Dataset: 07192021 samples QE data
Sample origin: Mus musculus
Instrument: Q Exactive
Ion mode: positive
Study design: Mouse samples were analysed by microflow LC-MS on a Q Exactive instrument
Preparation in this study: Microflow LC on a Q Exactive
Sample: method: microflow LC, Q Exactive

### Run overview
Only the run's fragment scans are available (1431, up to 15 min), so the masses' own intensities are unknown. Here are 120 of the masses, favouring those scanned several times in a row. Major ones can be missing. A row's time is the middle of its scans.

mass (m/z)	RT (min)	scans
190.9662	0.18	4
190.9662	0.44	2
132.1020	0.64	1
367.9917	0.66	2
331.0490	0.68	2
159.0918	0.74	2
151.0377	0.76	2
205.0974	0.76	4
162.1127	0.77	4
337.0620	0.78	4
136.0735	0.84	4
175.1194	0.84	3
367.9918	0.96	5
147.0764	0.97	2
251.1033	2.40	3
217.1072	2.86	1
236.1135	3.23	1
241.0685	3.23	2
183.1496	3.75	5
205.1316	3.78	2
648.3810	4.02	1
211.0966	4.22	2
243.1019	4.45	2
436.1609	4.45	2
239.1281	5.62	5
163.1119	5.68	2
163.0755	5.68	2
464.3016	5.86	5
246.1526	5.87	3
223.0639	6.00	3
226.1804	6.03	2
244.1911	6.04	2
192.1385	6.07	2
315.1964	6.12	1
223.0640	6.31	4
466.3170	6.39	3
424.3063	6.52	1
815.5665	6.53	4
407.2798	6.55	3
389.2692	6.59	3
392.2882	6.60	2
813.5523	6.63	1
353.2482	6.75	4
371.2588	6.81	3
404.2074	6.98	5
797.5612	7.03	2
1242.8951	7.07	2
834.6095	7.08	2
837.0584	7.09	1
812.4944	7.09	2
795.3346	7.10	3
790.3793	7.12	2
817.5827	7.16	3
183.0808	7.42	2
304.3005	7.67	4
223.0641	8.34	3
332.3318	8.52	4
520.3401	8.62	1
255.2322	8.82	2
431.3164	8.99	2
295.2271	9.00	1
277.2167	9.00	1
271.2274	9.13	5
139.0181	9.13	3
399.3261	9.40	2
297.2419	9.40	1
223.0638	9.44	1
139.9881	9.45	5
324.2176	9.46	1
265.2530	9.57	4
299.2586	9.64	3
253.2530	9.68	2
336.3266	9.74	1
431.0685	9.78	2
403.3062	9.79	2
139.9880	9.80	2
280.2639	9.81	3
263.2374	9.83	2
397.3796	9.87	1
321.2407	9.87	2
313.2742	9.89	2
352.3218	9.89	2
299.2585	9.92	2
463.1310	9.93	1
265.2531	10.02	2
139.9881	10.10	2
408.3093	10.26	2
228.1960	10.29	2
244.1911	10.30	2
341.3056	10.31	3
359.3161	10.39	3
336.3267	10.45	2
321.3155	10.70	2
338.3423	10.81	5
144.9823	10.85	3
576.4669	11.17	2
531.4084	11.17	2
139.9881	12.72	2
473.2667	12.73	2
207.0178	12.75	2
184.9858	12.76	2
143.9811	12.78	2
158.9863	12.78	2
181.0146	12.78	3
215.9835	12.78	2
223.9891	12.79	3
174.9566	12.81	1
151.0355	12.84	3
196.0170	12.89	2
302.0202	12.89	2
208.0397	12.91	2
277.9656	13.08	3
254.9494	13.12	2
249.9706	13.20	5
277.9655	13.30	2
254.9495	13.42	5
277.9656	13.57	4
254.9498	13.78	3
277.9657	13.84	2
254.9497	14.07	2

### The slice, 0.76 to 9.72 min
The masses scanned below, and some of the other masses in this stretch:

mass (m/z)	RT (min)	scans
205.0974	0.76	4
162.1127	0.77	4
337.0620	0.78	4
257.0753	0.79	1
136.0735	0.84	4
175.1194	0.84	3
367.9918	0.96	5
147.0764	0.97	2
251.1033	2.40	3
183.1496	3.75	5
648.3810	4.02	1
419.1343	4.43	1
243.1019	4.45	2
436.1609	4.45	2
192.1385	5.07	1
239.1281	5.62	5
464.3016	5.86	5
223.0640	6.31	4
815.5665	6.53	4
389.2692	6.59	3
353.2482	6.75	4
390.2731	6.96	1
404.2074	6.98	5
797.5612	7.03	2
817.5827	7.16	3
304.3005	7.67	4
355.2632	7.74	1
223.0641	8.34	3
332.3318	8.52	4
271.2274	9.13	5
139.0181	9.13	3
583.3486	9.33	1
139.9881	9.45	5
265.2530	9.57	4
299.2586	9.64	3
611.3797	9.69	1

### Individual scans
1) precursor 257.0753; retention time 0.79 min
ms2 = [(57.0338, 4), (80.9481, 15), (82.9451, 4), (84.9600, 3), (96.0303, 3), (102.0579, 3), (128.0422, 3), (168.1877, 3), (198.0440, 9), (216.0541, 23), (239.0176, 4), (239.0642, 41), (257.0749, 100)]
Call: The ion is C8H14N2NaO6+. This ion alone may not settle the call.

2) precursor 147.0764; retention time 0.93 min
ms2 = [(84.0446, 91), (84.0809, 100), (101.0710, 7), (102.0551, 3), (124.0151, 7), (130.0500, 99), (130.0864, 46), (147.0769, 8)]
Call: The ion is C5H11N2O3+. (p = 1.00). Likely class: Carboxylic acids and derivatives.
Peak assignments:
- 147.0769: C5H11N2O3+ (precursor)
- 130.0500: C5H8NO3+
- 101.0710: C4H9N2O+
- 84.0446: C4H6NO+

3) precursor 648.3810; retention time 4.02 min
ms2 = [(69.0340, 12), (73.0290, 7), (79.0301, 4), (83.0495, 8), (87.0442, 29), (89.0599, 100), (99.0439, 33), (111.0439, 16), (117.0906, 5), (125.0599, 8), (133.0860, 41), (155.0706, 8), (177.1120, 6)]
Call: Ion C28H58NO15+, likely [M+NH4]+ of C28H54O15; structure open. (p = 0.81).
Peak assignments:
- 177.1120: C8H17O4+
- 155.0706: C8H11O3+
- 133.0860: C6H13O3+
- 125.0599: C7H9O2+
- 117.0906: C6H13O2+
- 111.0439: C6H7O2+
- 99.0439: C5H7O2+
- 89.0599: C4H9O2+
- 87.0442: C4H7O2+
- 83.0495: C5H7O+
- 73.0290: C3H5O2+
- 69.0340: C4H5O+

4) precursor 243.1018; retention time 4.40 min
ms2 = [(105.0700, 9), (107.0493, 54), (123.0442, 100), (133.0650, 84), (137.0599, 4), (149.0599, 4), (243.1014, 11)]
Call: C15H14O3, seen as [M+H]+. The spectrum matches Equol, Oc1ccc(C2COc3cc(O)ccc3C2)cc1 (MSI level 2). (Phenylpropanoids and polyketides / Isoflavonoids).
Peak assignments:
- 243.1014: C15H15O3+ (precursor)
- 149.0599: C9H9O2+ (*C1COc2cc(O)ccc2C1)
- 137.0599: C8H9O2+
- 133.0650: C9H9O+
- 123.0442: C7H7O2+
- 107.0493: C7H7O+ hydroxybenzyl
- 105.0700: C8H9+

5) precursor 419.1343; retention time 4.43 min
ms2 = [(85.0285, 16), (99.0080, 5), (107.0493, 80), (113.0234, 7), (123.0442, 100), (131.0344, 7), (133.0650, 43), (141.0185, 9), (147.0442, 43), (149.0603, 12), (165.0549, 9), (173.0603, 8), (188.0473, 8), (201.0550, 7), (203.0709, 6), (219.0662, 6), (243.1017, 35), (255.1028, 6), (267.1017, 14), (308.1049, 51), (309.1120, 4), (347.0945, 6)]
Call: Ion C21H23O9+, likely [M+H]+ of C21H22O9; structure open. (p = 0.89).
Peak assignments:
- 309.1120: C19H17O4+
- 308.1049: C19H16O4+•
- 267.1017: C17H15O3+
- 255.1028: C16H15O3+
- 243.1017: C15H15O3+
- 219.0662: C12H11O4+
- 203.0709: C12H11O3+
- 201.0550: C12H9O3+
- 173.0603: C11H9O2+
- 165.0549: C9H9O3+
- 149.0603: C9H9O2+
- 147.0442: C9H7O2+
- 141.0185: C6H5O4+
- 133.0650: C9H9O+
- 131.0344: C5H7O4+
- 123.0442: C7H7O2+
- 113.0234: C5H5O3+
- 107.0493: C7H7O+
- 99.0080: C4H3O3+
- 85.0285: C4H5O2+
Structure candidates for C21H22O9 [M+H]+, most likely first:
- Equol 7-O-glucuronide, O=C(O)C1OC(Oc2ccc3c(c2)OCC(c2ccc(O)cc2)C3)C(O)C(O)C1O: 0.48
- Equol 4'-O-glucuronide, O=C(O)C1OC(Oc2ccc(C3COc4cc(O)ccc4C3)cc2)C(O)C(O)C1O: 0.11
- not listed: 0.41

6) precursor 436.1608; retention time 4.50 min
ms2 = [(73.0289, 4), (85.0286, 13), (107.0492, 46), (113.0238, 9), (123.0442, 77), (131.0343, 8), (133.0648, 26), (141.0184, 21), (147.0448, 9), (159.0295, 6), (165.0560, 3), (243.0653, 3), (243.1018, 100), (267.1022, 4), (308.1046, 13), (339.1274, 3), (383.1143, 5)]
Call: Appears at about the same time as scan 5, and together they fit one molecule, C21H22O9, as [M+H]+ there and [M+NH4]+ here. The ion is then C21H26NO9+.
Peak assignments:
- 383.1143: C21H19O7+
- 308.1046: C19H16O4+•
- 267.1022: C17H15O3+
- 243.1018: C15H15O3+
- 159.0295: C6H7O5+
- 147.0448: C9H7O2+
- 141.0184: C6H5O4+
- 133.0648: C9H9O+
- 131.0343: C5H7O4+
- 123.0442: C7H7O2+
- 113.0238: C5H5O3+
- 107.0492: C7H7O+
- 85.0286: C4H5O2+

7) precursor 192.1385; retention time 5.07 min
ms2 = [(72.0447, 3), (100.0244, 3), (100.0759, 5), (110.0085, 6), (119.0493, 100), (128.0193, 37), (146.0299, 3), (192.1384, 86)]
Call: The ion is C12H18NO+. (p = 1.00). Likely class: Benzene and substituted derivatives.
Peak assignments:
- 192.1384: C12H18NO+ (precursor)
- 119.0493: C8H7O+
- 100.0759: C5H10NO+

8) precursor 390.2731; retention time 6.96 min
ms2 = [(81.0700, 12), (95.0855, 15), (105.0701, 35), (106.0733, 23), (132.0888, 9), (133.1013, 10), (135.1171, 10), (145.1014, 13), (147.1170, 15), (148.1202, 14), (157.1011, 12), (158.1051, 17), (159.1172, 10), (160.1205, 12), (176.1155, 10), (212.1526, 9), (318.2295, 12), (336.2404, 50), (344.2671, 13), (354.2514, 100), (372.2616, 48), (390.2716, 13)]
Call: The ion is C24H37O4+. What was isolated is the M+1 isotope of that ion.

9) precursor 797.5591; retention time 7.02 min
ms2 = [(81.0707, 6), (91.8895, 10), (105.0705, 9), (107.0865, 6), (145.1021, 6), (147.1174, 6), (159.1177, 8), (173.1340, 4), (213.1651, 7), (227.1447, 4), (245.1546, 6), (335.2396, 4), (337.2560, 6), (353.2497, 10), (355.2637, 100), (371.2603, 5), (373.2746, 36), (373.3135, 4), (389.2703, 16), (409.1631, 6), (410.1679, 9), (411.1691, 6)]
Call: Low-mass fragments fit 147.1174 C11H15+, 105.0705 C8H9+. No confident formula. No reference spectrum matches.

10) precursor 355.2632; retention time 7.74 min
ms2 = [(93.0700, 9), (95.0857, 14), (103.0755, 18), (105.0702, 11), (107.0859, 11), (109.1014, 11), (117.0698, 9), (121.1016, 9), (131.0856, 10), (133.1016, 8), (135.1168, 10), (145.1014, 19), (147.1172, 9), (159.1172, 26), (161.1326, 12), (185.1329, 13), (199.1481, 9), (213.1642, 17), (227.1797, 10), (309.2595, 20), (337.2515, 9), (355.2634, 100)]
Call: [M+H-2H2O]+ of C24H38O4; best candidate, uncertain: 12-Ketolithocholic acid, CC(CCC(=O)O)C1CCC2C3CCC4CC(O)CCC4(C)C3CC(=O)C12C. (p = 0.60). Likely class: Steroids and steroid derivatives.
Peak assignments:
- 355.2634: C24H35O2+ (precursor)
- 227.1797: C17H23+
- 213.1642: C16H21+
- 199.1481: C15H19+
- 185.1329: C14H17+
- 161.1326: C12H17+
- 159.1172: C12H15+
- 147.1172: C11H15+
- 145.1014: C11H13+
- 135.1168: C10H15+
- 133.1016: C10H13+
- 131.0856: C10H11+
- 121.1016: C9H13+
- 117.0698: C9H9+
- 109.1014: C8H13+
- 107.0859: C8H11+
- 105.0702: C8H9+
- 103.0755: C5H11O2+
- 95.0857: C7H11+
- 93.0700: C7H9+
Structure candidates for C24H38O4 [M+H-2H2O]+, most likely first:
- 12-Ketolithocholic acid, CC(CCC(=O)O)C1CCC2C3CCC4CC(O)CCC4(C)C3CC(=O)C12C: 0.60
- not listed: 0.40

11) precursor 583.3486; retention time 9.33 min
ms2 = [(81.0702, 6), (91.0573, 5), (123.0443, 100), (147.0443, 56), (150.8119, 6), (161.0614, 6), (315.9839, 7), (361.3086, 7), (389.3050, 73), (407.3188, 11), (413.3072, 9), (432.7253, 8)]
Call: Ion C31H51O10+, likely [M+H]+ of C31H50O10; structure open. (p = 0.74).
Peak assignments:
- 413.3072: C27H41O3+
- 389.3050: C25H41O3+
- 147.0443: C9H7O2+
- 123.0443: C7H7O2+
- 81.0702: C6H9+

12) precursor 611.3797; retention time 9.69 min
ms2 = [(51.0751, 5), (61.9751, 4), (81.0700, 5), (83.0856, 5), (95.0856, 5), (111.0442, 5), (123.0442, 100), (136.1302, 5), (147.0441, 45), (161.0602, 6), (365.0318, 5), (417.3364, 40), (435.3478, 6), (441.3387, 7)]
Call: Best ion formula, uncertain: C33H55O10+. (p = 0.76).
Peak assignments:
- 435.3478: C27H47O4+
- 417.3364: C27H45O3+
- 161.0602: C10H9O2+
- 147.0441: C9H7O2+
- 123.0442: C7H7O2+
- 111.0442: C6H7O2+
- 95.0856: C7H11+
- 83.0856: C6H11+
- 81.0700: C6H9+

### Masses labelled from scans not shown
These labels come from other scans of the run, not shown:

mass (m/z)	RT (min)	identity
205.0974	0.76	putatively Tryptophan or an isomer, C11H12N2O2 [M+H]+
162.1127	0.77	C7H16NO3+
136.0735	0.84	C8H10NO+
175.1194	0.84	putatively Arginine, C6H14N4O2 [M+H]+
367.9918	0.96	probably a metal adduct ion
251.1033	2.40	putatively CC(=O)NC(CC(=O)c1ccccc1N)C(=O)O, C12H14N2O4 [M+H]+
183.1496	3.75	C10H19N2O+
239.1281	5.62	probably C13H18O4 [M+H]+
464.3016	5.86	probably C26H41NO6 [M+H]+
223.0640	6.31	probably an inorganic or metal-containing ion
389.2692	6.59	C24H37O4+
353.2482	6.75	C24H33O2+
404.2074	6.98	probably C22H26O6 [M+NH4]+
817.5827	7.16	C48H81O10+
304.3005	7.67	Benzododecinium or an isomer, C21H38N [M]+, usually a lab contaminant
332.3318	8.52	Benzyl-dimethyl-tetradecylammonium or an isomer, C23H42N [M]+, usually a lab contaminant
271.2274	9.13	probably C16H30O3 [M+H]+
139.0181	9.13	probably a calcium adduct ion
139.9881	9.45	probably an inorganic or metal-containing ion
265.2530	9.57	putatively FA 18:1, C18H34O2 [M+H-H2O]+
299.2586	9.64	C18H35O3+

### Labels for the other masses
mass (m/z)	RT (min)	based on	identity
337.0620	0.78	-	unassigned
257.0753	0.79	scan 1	probably C8H14N2NaO6+
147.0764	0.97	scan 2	C5H11N2O3+
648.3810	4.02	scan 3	probably C28H54O15 [M+NH4]+
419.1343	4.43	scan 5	probably C21H22O9 [M+H]+
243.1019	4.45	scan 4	putatively Equol, C15H14O3 [M+H]+
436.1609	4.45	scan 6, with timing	probably [M+NH4]+ of the molecule that gives 419.1343 (C21H22O9)
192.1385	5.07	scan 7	C12H18NO+
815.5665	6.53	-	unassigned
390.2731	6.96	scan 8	perhaps an isotope peak of C24H37O4+
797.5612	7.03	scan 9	unassigned
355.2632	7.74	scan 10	tentatively 12-Ketolithocholic acid, C24H38O4 [M+H-2H2O]+
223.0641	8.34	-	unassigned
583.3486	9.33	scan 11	probably C31H50O10 [M+H]+
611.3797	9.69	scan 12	tentatively C33H55O10+

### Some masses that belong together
- At 4.43 min, 2 masses probably come from one molecule, C21H22O9: 419.1343 [M+H]+ and 436.1609 [M+NH4]+.